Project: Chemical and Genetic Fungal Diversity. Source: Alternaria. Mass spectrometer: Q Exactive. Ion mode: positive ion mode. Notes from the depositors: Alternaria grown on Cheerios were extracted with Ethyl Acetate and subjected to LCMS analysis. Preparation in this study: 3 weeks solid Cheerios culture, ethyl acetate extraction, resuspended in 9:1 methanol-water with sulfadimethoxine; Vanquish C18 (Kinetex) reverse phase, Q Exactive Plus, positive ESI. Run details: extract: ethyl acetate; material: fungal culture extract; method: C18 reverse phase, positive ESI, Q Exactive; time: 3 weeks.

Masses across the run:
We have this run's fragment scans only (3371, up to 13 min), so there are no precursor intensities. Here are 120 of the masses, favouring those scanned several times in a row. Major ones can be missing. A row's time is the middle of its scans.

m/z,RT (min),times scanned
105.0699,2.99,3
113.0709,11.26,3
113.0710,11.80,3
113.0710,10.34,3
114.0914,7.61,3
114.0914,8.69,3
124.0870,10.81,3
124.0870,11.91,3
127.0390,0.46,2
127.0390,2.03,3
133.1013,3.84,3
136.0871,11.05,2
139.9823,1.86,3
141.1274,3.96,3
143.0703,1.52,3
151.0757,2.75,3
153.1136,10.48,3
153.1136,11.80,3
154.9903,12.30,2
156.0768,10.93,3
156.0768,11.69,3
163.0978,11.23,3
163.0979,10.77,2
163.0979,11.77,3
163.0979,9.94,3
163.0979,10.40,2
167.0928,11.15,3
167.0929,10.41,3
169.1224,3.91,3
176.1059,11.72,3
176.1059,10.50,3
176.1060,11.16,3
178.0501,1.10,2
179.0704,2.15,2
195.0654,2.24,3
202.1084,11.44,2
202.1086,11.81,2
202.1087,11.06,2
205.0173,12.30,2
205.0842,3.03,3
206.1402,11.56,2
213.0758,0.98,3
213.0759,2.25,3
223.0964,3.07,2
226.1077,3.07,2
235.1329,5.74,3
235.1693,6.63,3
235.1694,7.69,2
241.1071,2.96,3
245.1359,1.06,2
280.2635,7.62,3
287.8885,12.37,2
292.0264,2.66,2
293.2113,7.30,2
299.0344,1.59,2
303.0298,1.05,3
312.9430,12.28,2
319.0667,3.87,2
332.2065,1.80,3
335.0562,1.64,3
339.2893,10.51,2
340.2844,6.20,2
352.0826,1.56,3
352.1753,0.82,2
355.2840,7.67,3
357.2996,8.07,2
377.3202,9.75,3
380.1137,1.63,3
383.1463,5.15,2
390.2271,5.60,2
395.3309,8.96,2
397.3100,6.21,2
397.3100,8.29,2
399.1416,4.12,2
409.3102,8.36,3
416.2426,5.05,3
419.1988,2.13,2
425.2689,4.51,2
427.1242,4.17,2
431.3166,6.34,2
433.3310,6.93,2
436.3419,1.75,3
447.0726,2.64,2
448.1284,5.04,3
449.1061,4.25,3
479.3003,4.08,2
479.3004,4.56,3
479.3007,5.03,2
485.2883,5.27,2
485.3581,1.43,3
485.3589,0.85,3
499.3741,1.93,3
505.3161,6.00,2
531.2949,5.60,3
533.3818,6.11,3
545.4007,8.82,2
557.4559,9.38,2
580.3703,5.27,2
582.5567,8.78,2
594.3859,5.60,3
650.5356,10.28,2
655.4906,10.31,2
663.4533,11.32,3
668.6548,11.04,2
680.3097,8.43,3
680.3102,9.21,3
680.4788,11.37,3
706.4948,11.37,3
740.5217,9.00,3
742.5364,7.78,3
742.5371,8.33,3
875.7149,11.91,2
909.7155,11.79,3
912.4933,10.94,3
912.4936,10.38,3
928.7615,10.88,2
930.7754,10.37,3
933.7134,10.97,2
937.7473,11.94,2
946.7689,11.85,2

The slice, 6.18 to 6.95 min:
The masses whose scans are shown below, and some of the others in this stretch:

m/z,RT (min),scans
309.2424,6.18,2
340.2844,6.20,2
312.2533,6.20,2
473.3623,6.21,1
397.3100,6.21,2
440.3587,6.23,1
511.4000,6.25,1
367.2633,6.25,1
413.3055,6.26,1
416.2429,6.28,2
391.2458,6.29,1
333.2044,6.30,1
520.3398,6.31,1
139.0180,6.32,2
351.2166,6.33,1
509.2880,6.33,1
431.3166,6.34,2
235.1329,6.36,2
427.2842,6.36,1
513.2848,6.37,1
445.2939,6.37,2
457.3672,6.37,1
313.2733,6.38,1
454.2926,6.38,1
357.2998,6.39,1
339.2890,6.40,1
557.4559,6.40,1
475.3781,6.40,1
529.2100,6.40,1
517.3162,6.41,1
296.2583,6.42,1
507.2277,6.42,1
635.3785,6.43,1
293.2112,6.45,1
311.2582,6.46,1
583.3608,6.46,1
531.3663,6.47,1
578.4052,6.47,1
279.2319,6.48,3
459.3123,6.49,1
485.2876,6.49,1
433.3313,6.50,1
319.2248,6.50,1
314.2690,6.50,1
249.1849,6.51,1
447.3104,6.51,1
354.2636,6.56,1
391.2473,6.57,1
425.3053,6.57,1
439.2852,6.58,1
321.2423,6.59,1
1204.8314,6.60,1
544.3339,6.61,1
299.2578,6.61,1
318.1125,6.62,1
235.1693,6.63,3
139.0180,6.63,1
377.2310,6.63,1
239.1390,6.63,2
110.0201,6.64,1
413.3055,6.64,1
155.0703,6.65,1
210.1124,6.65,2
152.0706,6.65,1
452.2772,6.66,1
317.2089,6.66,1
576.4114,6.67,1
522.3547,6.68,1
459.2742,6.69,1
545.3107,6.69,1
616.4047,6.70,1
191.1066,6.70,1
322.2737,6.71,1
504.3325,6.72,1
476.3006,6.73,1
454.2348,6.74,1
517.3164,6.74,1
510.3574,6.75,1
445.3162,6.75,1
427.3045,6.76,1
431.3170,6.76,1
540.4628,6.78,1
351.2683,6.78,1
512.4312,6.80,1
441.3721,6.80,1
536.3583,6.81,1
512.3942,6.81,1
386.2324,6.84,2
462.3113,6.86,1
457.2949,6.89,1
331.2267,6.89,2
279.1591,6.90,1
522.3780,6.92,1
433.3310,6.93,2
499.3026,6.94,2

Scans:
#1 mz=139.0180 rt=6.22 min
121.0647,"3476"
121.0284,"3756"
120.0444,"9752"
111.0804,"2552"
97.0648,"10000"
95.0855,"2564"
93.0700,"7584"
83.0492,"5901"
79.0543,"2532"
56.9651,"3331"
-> Reads as calcium adduct ion (CaC4H7N2O+). This scan alone may not settle the call.

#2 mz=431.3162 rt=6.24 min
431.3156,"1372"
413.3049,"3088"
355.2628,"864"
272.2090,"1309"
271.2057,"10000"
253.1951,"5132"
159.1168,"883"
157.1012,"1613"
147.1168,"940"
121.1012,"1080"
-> Ion formula C27H43O4+; adduct and structure open. Likely class: Steroids and steroid derivatives.
Peak formulas, by exact mass: 121.1012 C9H13+ | 147.1168 C11H15+ | 157.1012 C12H13+ | 159.1168 C12H15+ | 253.1951 C19H25+ | 271.2057 C19H27O+ | 355.2628 C24H35O2+ (C3H8O2 lost) | 413.3049 C27H41O3+ (H2O lost) | 431.3156 C27H43O4+ precursor

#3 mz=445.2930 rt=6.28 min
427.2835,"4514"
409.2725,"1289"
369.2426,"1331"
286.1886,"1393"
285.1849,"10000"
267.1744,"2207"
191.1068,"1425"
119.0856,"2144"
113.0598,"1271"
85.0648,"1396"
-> Ion C27H41O5+, likely [M+H]+ of C27H40O5; structure open. Likely class: Steroids and steroid derivatives.
Peak formulas, by exact mass: 85.0648 C5H9O+ | 113.0598 C6H9O2+ | 119.0856 C9H11+ | 191.1068 C12H15O2+ | 267.1744 C19H23O+ | 285.1849 C19H25O2+ | 369.2426 C24H33O3+ (C3H8O2 lost) | 409.2725 C27H37O3+ (2 H2O lost) | 427.2835 C27H39O4+ (H2O lost)

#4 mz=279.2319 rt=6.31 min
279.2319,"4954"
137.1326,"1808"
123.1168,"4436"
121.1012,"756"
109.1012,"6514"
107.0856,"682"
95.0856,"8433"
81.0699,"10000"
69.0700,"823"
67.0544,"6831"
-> Ion formula C18H31O2+; adduct and structure open. Likely class: Fatty Acyls.
Peak formulas, by exact mass: 67.0544 C5H7+ | 69.0700 C5H9+ | 81.0699 C6H9+ | 95.0856 C7H11+ | 107.0856 C8H11+ | 109.1012 C8H13+ | 121.1012 C9H13+ | 123.1168 C9H15+ | 137.1326 C10H17+ | 279.2319 C18H31O2+ precursor

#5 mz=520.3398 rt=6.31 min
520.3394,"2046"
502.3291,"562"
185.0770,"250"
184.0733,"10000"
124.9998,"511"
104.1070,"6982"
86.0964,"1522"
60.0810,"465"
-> Fragments are those of a lysophosphatidylcholine. Mass fits LPC 18:2, C26H50NO7P, as [M+H]+.
Peak formulas, by exact mass: 60.0810 C3H10N+ | 86.0964 C5H12N+ | 104.1070 C5H14NO+ | 124.9998 C2H6O4P+ | 184.0733 C5H15NO4P+ | 502.3291 C26H49NO6P+ (H2O lost) | 520.3394 C26H51NO7P+ precursor

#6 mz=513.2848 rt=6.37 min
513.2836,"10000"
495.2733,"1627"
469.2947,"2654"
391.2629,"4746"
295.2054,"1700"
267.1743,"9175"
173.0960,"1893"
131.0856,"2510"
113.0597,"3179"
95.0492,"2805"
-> The ion is best explained as C30H41O7+.
Peak formulas, by exact mass: 95.0492 C6H7O+ | 113.0597 C6H9O2+ | 131.0856 C10H11+ | 173.0960 C12H13O+ | 267.1743 C19H23O+ | 295.2054 C21H27O+ | 391.2629 C27H35O2+ | 469.2947 C29H41O5+ (CO2 lost) | 495.2733 C30H39O6+ (H2O lost) | 513.2836 C30H41O7+ precursor

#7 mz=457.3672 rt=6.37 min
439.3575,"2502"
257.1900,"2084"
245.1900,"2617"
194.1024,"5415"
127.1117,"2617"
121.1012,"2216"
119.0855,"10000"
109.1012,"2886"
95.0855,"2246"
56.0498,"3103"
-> Ion formula C30H49O3+; adduct and structure open.
Peak formulas, by exact mass: 95.0855 C7H11+ | 109.1012 C8H13+ | 119.0855 C9H11+ | 121.1012 C9H13+ | 127.1117 C8H15O+ | 245.1900 C17H25O+ | 257.1900 C18H25O+ | 439.3575 C30H47O2+ (H2O lost)

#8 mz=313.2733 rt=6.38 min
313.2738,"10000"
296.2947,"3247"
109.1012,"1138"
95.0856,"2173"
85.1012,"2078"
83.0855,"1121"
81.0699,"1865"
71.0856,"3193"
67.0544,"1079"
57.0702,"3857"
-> Ion formula C19H37O3+; adduct and structure open. Likely class: Glycerolipids.
Peak formulas, by exact mass: 57.0702 C4H9+ | 67.0544 C5H7+ | 71.0856 C5H11+ | 81.0699 C6H9+ | 83.0855 C6H11+ | 85.1012 C6H13+ | 95.0856 C7H11+ | 109.1012 C8H13+ | 313.2738 C19H37O3+ precursor

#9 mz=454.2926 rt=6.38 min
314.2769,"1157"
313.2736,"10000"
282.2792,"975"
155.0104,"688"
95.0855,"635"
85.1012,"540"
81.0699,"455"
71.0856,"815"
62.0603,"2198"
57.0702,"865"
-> Lipid: LPE 16:0 (C21H44NO7P, [M+H]+).
Peak formulas, by exact mass: 57.0702 C4H9+ | 62.0603 C2H8NO+ | 71.0856 C5H11+ | 81.0699 C6H9+ | 85.1012 C6H13+ | 95.0855 C7H11+ | 155.0104 C3H8O5P+ | 282.2792 C18H36NO+ | 313.2736 C19H37O3+

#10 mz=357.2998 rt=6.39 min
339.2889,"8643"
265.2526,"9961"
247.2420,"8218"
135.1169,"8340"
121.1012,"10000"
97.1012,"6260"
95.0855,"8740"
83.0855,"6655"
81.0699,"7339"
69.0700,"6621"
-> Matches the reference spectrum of MG 18:1: C21H40O4, ion [M+H]+. Compound class: monoacylglycerol.
Peak formulas, by exact mass: 69.0700 C5H9+ | 81.0699 C6H9+ | 83.0855 C6H11+ | 95.0855 C7H11+ | 97.1012 C7H13+ | 121.1012 C9H13+ | 135.1169 C10H15+ | 247.2420 C18H31+ | 265.2526 C18H33O+ (C3H8O3 lost) | 339.2889 C21H39O3+ (H2O lost)

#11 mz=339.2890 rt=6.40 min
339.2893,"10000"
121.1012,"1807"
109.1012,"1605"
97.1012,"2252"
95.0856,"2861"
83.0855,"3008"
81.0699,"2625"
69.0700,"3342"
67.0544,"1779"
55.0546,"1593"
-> Elutes with scan 10, and together they fit one molecule, C21H40O4, as [M+H]+ there and [M+H-H2O]+ here. That would make the ion C21H39O3+.
Peak formulas, by exact mass: 55.0546 C4H7+ | 67.0544 C5H7+ | 69.0700 C5H9+ | 81.0699 C6H9+ | 83.0855 C6H11+ | 95.0856 C7H11+ | 97.1012 C7H13+ | 109.1012 C8H13+ | 121.1012 C9H13+ | 339.2893 C21H39O3+ precursor

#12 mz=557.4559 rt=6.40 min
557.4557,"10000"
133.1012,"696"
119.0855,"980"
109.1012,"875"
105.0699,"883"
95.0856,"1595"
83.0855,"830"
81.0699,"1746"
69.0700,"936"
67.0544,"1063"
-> Ion formula C36H61O4+; adduct and structure open. Likely class: Fatty Acyls.
Peak formulas, by exact mass: 67.0544 C5H7+ | 69.0700 C5H9+ | 81.0699 C6H9+ | 83.0855 C6H11+ | 95.0856 C7H11+ | 105.0699 C8H9+ | 109.1012 C8H13+ | 119.0855 C9H11+ | 133.1012 C10H13+ | 557.4557 C36H61O4+ precursor

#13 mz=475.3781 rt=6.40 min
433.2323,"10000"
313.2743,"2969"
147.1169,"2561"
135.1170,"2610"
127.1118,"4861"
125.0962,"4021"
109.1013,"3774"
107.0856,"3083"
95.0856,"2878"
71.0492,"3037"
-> Ion formula C30H51O4+; adduct and structure open. Likely class: Prenol lipids.
Peak formulas, by exact mass: 71.0492 C4H7O+ | 95.0856 C7H11+ | 107.0856 C8H11+ | 109.1013 C8H13+ | 125.0962 C8H13O+ | 127.1118 C8H15O+ | 135.1170 C10H15+ | 147.1169 C11H15+ | 313.2743 C19H37O3+

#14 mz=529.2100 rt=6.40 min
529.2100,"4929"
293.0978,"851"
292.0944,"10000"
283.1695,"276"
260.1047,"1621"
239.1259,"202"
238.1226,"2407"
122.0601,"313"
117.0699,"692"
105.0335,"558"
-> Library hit: Asperphenamate; C32H30N2O4; [M+Na]+; O=C(NC(COC(=O)C(Cc1ccccc1)NC(=O)c1ccccc1)Cc1ccccc1)c1ccccc1. (Organic acids and derivatives > Carboxylic acids and derivatives).
Peak formulas, by exact mass: 105.0335 C7H5O+ benzoyl | 117.0699 C9H9+ | 122.0601 C7H8NO+ from *NC(=O)c1ccccc1 | 238.1226 C16H16NO+ from *CC(Cc1ccccc1)NC(=O)c1ccccc1 | 260.1047 C16H15NNaO+ | 292.0944 C16H15NNaO3+ | 529.2100 C32H30N2NaO4+ precursor

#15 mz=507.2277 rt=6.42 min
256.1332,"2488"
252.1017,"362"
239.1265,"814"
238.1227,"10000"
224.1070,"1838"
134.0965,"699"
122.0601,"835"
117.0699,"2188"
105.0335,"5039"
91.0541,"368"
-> Appears at about the same time as scan 14, and the two masses fit one molecule, C32H30N2O4, as [M+Na]+ there and [M+H]+ here. [M+H]+ of Asperphenamate (C32H30N2O4); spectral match. O=C(NC(COC(=O)C(Cc1ccccc1)NC(=O)c1ccccc1)Cc1ccccc1)c1ccccc1. (Carboxylic acids and derivatives).
Peak formulas, by exact mass: 105.0335 C7H5O+ benzoyl | 117.0699 C9H9+ | 122.0601 C7H8NO+ from *NC(=O)c1ccccc1 | 134.0965 C9H12N+ | 224.1070 C15H14NO+ from *C(Cc1ccccc1)NC(=O)c1ccccc1 | 238.1227 C16H16NO+ from *CC(Cc1ccccc1)NC(=O)c1ccccc1 | 252.1017 C16H14NO2+ | 256.1332 C16H18NO2+

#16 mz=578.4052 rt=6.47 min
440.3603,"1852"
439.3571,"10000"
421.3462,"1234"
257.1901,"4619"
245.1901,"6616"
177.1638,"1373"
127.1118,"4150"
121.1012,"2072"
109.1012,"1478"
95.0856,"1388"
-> Ion formula C33H56NO7+; adduct and structure open.
Peak formulas, by exact mass: 95.0856 C7H11+ | 109.1012 C8H13+ | 121.1012 C9H13+ | 127.1118 C8H15O+ | 177.1638 C13H21+ | 245.1901 C17H25O+ | 257.1901 C18H25O+ | 421.3462 C30H45O+ | 439.3571 C30H47O2+

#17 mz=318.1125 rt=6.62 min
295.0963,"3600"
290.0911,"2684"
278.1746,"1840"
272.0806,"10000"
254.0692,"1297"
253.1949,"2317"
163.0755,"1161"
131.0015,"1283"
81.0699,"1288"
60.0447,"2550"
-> Low-mass fragments fit 81.0699 C6H9+, 60.0447 C2H6NO+. No confident formula. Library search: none.

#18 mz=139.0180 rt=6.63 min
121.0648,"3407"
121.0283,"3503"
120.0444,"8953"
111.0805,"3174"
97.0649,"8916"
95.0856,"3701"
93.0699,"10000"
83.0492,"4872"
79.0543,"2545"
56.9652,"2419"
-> Reads as calcium adduct ion (CaC4H7N2O+). This scan alone may not settle the call.

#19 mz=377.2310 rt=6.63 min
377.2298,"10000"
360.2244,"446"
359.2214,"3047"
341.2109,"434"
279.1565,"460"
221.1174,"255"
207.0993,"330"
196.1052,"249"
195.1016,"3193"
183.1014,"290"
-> Tentative composition C20H34NaO5+.
Peak formulas, by exact mass: 183.1014 C10H15O3+ | 195.1016 C11H15O3+ | 207.0993 C10H16NaO3+ | 221.1174 C13H17O3+ | 279.1565 C14H24NaO4+ (C6H10O lost) | 377.2298 C20H34NaO5+ precursor

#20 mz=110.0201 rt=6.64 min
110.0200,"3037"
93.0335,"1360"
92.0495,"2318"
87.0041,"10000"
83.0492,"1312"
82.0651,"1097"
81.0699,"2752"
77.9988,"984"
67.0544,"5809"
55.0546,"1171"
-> No confident formula. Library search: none.

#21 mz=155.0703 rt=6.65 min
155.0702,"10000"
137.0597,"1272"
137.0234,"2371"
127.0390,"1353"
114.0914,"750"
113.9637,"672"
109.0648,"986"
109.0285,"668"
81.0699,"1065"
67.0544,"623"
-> Ion C8H11O3+, likely [M+H]+ of C8H10O3; structure open.
Peak formulas, by exact mass: 67.0544 C5H7+ (C3H4O3 lost) | 81.0699 C6H9+ (C2H2O3 lost) | 109.0285 C6H5O2+ (C2H6O lost) | 109.0648 C7H9O+ (CH2O2 lost) | 127.0390 C6H7O3+ (C2H4 lost) | 137.0597 C8H9O2+ (H2O lost) | 155.0702 C8H11O3+ precursor

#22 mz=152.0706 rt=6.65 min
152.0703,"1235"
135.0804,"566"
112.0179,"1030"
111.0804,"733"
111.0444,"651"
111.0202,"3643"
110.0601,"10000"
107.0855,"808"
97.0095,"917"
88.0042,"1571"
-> Ion C8H10NO2+, likely [M+H]+ of C8H9NO2; structure open.
Possible structures for C8H9NO2 [M+H]+ (probability): 18% Acetaminophen, CC(=O)Nc1ccc(O)cc1 | 8% 3-Acetamidophenol, CC(=O)Nc1cccc(O)c1 | 74% none of these
Peak formulas, by exact mass: 110.0601 C6H8NO+ (C2H2O lost) | 111.0444 C6H7O2+ (C2H3N lost) | 152.0703 C8H10NO2+ precursor

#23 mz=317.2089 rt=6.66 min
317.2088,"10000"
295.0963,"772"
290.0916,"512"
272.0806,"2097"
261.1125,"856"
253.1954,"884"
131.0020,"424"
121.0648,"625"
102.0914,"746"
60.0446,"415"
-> Tentative composition C18H30NaO3+. This scan alone may not settle the call.

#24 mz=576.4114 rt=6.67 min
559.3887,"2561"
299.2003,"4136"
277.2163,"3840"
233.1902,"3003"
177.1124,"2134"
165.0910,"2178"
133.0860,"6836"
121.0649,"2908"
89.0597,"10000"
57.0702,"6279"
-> [M+NH4]+ of C30H54O9; best candidate, uncertain: Anapoe-X-114, CC(C)(C)CC(C)(C)c1ccc(OCCOCCOCCOCCOCCOCCOCCOCCO)cc1.
Possible structures for C30H54O9 [M+NH4]+ (probability): 50% Anapoe-X-114, CC(C)(C)CC(C)(C)c1ccc(OCCOCCOCCOCCOCCOCCOCCOCCO)cc1 | 11% CCCCCCCCc1ccc(OCCOCCOCCOCCOCCOCCOCCOCCO)cc1 | 39% none of these
Peak formulas, by exact mass: 57.0702 C4H9+ | 89.0597 C4H9O2+ | 121.0649 C8H9O+ | 133.0860 C6H13O3+ | 165.0910 C10H13O2+ | 177.1124 C8H17O4+ | 233.1902 C16H25O+ | 277.2163 C18H29O2+ | 299.2003 C20H27O2+

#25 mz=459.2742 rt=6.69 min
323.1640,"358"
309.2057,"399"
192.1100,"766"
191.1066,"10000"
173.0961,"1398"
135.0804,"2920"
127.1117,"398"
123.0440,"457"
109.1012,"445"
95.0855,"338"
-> [M+H]+ of C27H38O6; best candidate, uncertain: CCCCOCCOCC(O)COc1ccc(C(C)(C)c2ccc(OCC3CO3)cc2)cc1. Likely class: Benzene and substituted derivatives.
Possible structures for C27H38O6 [M+H]+ (probability): 69% CCCCOCCOCC(O)COc1ccc(C(C)(C)c2ccc(OCC3CO3)cc2)cc1 | 31% none of these
Peak formulas, by exact mass: 109.1012 C8H13+ | 123.0440 C7H7O2+ | 135.0804 C9H11O+ | 173.0961 C12H13O+ | 191.1066 C12H15O2+

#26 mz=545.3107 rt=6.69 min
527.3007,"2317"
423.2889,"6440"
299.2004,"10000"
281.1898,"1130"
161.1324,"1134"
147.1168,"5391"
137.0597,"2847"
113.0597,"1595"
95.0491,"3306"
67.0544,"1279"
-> Ion C31H45O8+, likely [M+H]+ of C31H44O8; structure open.
Peak formulas, by exact mass: 67.0544 C5H7+ | 95.0491 C6H7O+ | 113.0597 C6H9O2+ | 137.0597 C8H9O2+ | 147.1168 C11H15+ | 161.1324 C12H17+ | 281.1898 C20H25O+ | 299.2004 C20H27O2+ | 423.2889 C28H39O3+ | 527.3007 C31H43O7+ (H2O lost)

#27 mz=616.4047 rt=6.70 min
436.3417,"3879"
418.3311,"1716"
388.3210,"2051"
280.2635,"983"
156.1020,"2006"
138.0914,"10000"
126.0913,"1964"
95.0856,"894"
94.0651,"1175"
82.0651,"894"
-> Ion C32H58NO10+, likely [M+H]+ of C32H57NO10; structure open.
Peak formulas, by exact mass: 82.0651 C5H8N+ | 94.0651 C6H8N+ | 95.0856 C7H11+ | 126.0913 C7H12NO+ | 138.0914 C8H12NO+ | 156.1020 C8H14NO2+ | 280.2635 C18H34NO+ | 388.3210 C25H42NO2+ | 418.3311 C26H44NO3+ | 436.3417 C26H46NO4+

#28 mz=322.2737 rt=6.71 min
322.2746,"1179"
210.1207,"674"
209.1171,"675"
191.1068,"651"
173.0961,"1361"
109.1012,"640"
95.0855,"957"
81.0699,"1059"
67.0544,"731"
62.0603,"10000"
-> A weak lead: NAE 18:3, C20H35NO2, [M+H]+.
Peak formulas, by exact mass: 62.0603 C2H8NO+ | 67.0544 C5H7+ | 81.0699 C6H9+ | 95.0855 C7H11+ | 109.1012 C8H13+ | 173.0961 C12H13O+ | 322.2746 C20H36NO2+ precursor

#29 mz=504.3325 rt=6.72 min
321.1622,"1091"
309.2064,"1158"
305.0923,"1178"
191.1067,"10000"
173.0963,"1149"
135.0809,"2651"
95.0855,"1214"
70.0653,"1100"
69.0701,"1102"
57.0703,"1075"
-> Tentative composition C29H46NO6+.
Peak formulas, by exact mass: 57.0703 C4H9+ | 69.0701 C5H9+ | 95.0855 C7H11+ | 135.0809 C9H11O+ | 173.0963 C12H13O+ | 191.1067 C12H15O2+ | 309.2064 C18H29O4+

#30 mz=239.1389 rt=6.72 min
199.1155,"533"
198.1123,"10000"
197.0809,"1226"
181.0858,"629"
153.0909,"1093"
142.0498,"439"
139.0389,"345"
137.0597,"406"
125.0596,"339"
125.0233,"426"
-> Tentative composition C12H19N2O3+.
Peak formulas, by exact mass: 125.0233 C6H5O3+ | 137.0597 C8H9O2+ | 142.0498 C6H8NO3+ (C6H11N lost) | 153.0909 C9H13O2+ (C3H6N2O lost) | 181.0858 C10H13O3+ (C2H6N2 lost) | 198.1123 C10H16NO3+ (C2H3N lost)

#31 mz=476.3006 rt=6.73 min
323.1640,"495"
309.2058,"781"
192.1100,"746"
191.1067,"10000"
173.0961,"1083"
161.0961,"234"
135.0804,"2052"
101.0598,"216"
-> Comes out with scan 25, and the two masses fit one molecule, C27H38O6, as [M+H]+ there and [M+NH4]+ here. Likely CCCCOCCOCC(O)COc1ccc(C(C)(C)c2ccc(OCC3CO3)cc2)cc1 (C27H38O6, [M+NH4]+). Likely class: Benzene and substituted derivatives.
Possible structures for C27H38O6 [M+NH4]+ (probability): 78% CCCCOCCOCC(O)COc1ccc(C(C)(C)c2ccc(OCC3CO3)cc2)cc1 | 22% none of these
Peak formulas, by exact mass: 135.0804 C9H11O+ | 173.0961 C12H13O+ | 191.1067 C12H15O2+ from *C(C)(C)c1ccc(OCC2CO2)cc1 | 309.2058 C18H29O4+ from *C(C)(C)c1ccc(OCC(O)COCCOCCCC)cc1

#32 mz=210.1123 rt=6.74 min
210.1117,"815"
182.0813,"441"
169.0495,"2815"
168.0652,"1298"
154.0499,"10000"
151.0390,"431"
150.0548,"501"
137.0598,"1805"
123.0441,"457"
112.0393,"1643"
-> Ion C11H16NO3+, likely [M+H]+ of C11H15NO3; structure open.
Peak formulas, by exact mass: 112.0393 C5H6NO2+ (C6H10O lost) | 123.0441 C7H7O2+ (C4H9NO lost) | 137.0598 C8H9O2+ (C3H7NO lost) | 150.0548 C8H8NO2+ (C3H8O lost) | 151.0390 C8H7O3+ (C3H9N lost) | 154.0499 C7H8NO3+ (C4H8 lost) | 168.0652 C8H10NO3+ (C3H6 lost) | 182.0813 C9H12NO3+ (C2H4 lost) | 210.1117 C11H16NO3+ precursor

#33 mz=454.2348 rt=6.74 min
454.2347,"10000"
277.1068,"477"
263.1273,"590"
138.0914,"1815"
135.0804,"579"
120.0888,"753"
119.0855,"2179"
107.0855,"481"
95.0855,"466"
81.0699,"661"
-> Tentative composition C25H37KNO4+. Another ion of the same compound would help confirm this.
Peak formulas, by exact mass: 81.0699 C6H9+ | 95.0855 C7H11+ | 107.0855 C8H11+ | 119.0855 C9H11+ | 135.0804 C9H11O+ | 138.0914 C8H12NO+ | 263.1273 C15H19O4+ | 277.1068 C13H20KNO3+• | 454.2347 C25H37KNO4+ precursor

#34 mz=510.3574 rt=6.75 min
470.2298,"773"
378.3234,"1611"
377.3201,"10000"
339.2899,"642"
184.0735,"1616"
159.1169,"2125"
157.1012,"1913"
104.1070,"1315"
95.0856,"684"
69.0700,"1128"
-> Ion C32H48NO4+, likely [M+H]+ of C32H47NO4; structure open.
Peak formulas, by exact mass: 69.0700 C5H9+ | 95.0856 C7H11+ | 104.1070 C5H14NO+ | 157.1012 C12H13+ | 159.1169 C12H15+ | 339.2899 C21H39O3+ | 377.3201 C28H41+

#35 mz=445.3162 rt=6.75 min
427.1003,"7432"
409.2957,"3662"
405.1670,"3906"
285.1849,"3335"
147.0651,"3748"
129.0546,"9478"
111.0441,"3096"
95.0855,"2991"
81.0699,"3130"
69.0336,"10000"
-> A weak lead: FA 18:2 ester of mannitol, C24H44O7, [M+H]+.
Peak formulas, by exact mass: 69.0336 C4H5O+ | 81.0699 C6H9+ | 95.0855 C7H11+ | 111.0441 C6H7O2+ | 129.0546 C6H9O3+ | 147.0651 C6H11O4+ | 409.2957 C24H41O5+ (2 H2O lost)

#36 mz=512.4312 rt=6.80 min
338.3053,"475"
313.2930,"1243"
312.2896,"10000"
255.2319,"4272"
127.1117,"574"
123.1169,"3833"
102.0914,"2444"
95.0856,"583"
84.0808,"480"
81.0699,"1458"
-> Tentative composition C30H58NO5+.
Peak formulas, by exact mass: 81.0699 C6H9+ | 95.0856 C7H11+ | 123.1169 C9H15+ | 127.1117 C8H15O+ | 255.2319 C16H31O2+ | 312.2896 C19H38NO2+ | 338.3053 C21H40NO2+

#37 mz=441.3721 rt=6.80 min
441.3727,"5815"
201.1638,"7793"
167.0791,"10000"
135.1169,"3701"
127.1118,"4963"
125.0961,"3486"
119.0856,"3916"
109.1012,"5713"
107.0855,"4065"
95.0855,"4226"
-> Ion formula C30H49O2+; adduct and structure open. Likely class: Prenol lipids.
Peak formulas, by exact mass: 95.0855 C7H11+ | 107.0855 C8H11+ | 109.1012 C8H13+ | 119.0856 C9H11+ | 125.0961 C8H13O+ | 127.1118 C8H15O+ | 135.1169 C10H15+ | 201.1638 C15H21+ | 441.3727 C30H49O2+ precursor

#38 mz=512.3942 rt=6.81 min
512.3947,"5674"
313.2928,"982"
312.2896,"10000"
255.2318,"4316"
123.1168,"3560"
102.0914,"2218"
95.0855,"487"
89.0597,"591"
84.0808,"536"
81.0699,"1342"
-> Ion C29H54NO6+, likely [M+H]+ of C29H53NO6; structure open.
Possible structures for C29H53NO6 [M+H]+ (probability): 17% CCCCCCCCCCCCCC(=O)OCCN1C(C)(C)CC(OC(=O)CCC(=O)O)CC1(C)C (in silico) | 83% none of these
Peak formulas, by exact mass: 81.0699 C6H9+ | 84.0808 C5H10N+ | 95.0855 C7H11+ | 102.0914 C5H12NO+ | 123.1168 C9H15+ | 255.2318 C16H31O2+ | 312.2896 C19H38NO2+ | 512.3947 C29H54NO6+ precursor

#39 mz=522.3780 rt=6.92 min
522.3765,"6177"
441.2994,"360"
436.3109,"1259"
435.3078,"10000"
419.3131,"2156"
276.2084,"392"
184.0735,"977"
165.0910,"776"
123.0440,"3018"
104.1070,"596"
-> Low-mass fragments fit 123.0440 C7H7O2+, 104.1070 C5H14NO+. No confident formula. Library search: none.

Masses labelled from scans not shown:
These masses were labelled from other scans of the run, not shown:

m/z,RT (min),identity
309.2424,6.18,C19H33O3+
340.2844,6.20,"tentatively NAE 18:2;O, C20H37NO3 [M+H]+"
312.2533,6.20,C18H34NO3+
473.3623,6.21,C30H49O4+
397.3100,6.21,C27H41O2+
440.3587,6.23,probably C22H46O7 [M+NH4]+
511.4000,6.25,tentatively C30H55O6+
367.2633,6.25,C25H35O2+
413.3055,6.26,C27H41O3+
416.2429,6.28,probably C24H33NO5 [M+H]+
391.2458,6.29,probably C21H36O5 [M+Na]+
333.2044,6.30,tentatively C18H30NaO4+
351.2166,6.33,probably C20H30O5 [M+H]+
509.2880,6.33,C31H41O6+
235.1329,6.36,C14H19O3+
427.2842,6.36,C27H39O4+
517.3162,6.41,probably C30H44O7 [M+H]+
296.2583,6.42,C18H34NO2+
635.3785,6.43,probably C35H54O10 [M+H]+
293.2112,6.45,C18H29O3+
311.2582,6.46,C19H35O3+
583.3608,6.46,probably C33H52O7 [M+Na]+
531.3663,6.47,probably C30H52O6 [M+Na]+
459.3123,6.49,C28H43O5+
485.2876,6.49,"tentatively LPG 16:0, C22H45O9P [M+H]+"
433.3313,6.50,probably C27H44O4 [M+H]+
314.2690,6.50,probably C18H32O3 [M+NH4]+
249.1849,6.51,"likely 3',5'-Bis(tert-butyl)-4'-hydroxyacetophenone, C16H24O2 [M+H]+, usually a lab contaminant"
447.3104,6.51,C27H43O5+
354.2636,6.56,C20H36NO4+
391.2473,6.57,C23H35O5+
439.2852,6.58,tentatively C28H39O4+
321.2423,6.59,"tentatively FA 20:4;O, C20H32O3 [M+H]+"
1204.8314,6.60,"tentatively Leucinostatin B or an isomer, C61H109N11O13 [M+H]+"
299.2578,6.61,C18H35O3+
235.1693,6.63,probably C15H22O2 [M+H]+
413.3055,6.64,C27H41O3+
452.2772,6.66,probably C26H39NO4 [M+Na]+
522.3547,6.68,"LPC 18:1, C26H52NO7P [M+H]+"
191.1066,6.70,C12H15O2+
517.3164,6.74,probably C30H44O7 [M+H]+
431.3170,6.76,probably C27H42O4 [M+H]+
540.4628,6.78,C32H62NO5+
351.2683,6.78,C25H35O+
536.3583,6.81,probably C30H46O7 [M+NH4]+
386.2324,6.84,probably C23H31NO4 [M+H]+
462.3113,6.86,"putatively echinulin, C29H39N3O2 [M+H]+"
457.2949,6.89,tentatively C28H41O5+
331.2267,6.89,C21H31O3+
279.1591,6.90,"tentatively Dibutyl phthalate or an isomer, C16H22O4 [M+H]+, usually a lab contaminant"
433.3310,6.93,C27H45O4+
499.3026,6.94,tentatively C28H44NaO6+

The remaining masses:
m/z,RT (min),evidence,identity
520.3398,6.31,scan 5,"LPC 18:2, C26H50NO7P [M+H]+"
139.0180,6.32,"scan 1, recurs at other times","probably a calcium adduct ion (perhaps background, or a peak's tail)"
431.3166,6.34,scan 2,C27H43O4+
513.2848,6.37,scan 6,C30H41O7+
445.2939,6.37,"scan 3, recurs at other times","probably C27H40O5 [M+H]+ (perhaps background, or a peak's tail)"
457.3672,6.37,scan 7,C30H49O3+
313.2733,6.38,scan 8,C19H37O3+
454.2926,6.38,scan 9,"LPE 16:0, C21H44NO7P [M+H]+"
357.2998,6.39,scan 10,"putatively MG 18:1, C21H40O4 [M+H]+"
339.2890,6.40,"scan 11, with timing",probably [M+H-H2O]+ of the molecule that gives 357.2998 (putatively MG 18:1)
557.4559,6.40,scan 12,C36H61O4+
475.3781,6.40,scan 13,C30H51O4+
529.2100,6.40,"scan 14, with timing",probably [M+Na]+ of the molecule that gives 507.2277 (putatively Asperphenamate)
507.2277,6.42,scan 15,"putatively Asperphenamate, C32H30N2O4 [M+H]+"
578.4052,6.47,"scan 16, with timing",probably [M+NH4]+ of the molecule that gives 583.3608 (C33H52O7)
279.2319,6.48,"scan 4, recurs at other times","C18H31O2+ (perhaps background, or a peak's tail)"
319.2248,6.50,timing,probably [M+Na]+ of the molecule that gives 314.2690 (C18H32O3)
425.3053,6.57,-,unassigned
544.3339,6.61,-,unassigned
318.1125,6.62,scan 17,unassigned
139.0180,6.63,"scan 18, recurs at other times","probably a calcium adduct ion (perhaps background, or a peak's tail)"
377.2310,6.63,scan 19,tentatively C20H34NaO5+
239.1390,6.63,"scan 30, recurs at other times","tentatively C12H19N2O3+ (perhaps background, or a peak's tail)"
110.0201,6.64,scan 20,unassigned
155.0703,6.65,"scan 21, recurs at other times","probably C8H10O3 [M+H]+ (perhaps background, or a peak's tail)"
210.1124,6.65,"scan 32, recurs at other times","probably C11H15NO3 [M+H]+ (perhaps background, or a peak's tail)"
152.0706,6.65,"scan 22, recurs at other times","probably C8H9NO2 [M+H]+ (perhaps background, or a peak's tail)"
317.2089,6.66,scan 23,tentatively C18H30NaO3+
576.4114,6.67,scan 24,"tentatively Anapoe-X-114, C30H54O9 [M+NH4]+, usually a lab contaminant"
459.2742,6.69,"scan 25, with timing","probably [M+H]+ of the molecule that gives 476.3006 (C27H38O6), usually a lab contaminant"
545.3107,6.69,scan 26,probably C31H44O8 [M+H]+
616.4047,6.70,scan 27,probably C32H57NO10 [M+H]+
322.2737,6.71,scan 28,"tentatively NAE 18:3, C20H35NO2 [M+H]+"
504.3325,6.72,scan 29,tentatively C29H46NO6+
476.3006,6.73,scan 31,"likely CCCCOCCOCC(O)COc1ccc(C(C)(C)c2ccc(OCC3CO3)cc2)cc1, C27H38O6 [M+NH4]+, usually a lab contaminant"
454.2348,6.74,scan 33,tentatively C25H37KNO4+
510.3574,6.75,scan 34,probably C32H47NO4 [M+H]+
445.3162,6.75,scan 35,"tentatively FA 18:2 ester of mannitol, C24H44O7 [M+H]+"
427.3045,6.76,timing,probably [M+H-H2O]+ of the molecule that gives 445.3162 (tentatively FA 18:2 ester of mannitol)
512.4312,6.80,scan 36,tentatively C30H58NO5+
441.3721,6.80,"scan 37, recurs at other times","C30H49O2+ (perhaps background, or a peak's tail)"
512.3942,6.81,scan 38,probably C29H53NO6 [M+H]+
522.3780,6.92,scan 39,unassigned

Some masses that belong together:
- At 6.39 min, 2 masses probably come from one molecule, putatively MG 18:1 (C21H40O4): 357.2998 [M+H]+ and 339.2890 [M+H-H2O]+.
- At 6.42 min, 2 masses probably come from one molecule, putatively Asperphenamate (C32H30N2O4): 507.2277 [M+H]+ and 529.2100 [M+Na]+.
- At 6.46 min, 2 masses probably come from one molecule, C33H52O7: 583.3608 [M+Na]+ and 578.4052 [M+NH4]+.
- At 6.50 min, 2 masses probably come from one molecule, C18H32O3: 314.2690 [M+NH4]+ and 319.2248 [M+Na]+.
- At 6.73 min, 2 masses probably come from one molecule, likely CCCCOCCOCC(O)COc1ccc(C(C)(C)c2ccc(OCC3CO3)cc2)cc1 (C27H38O6), usually a lab contaminant: 476.3006 [M+NH4]+ and 459.2742 [M+H]+.
- At 6.75 min, 2 masses probably come from one molecule, tentatively FA 18:2 ester of mannitol (C24H44O7): 445.3162 [M+H]+ and 427.3045 [M+H-H2O]+.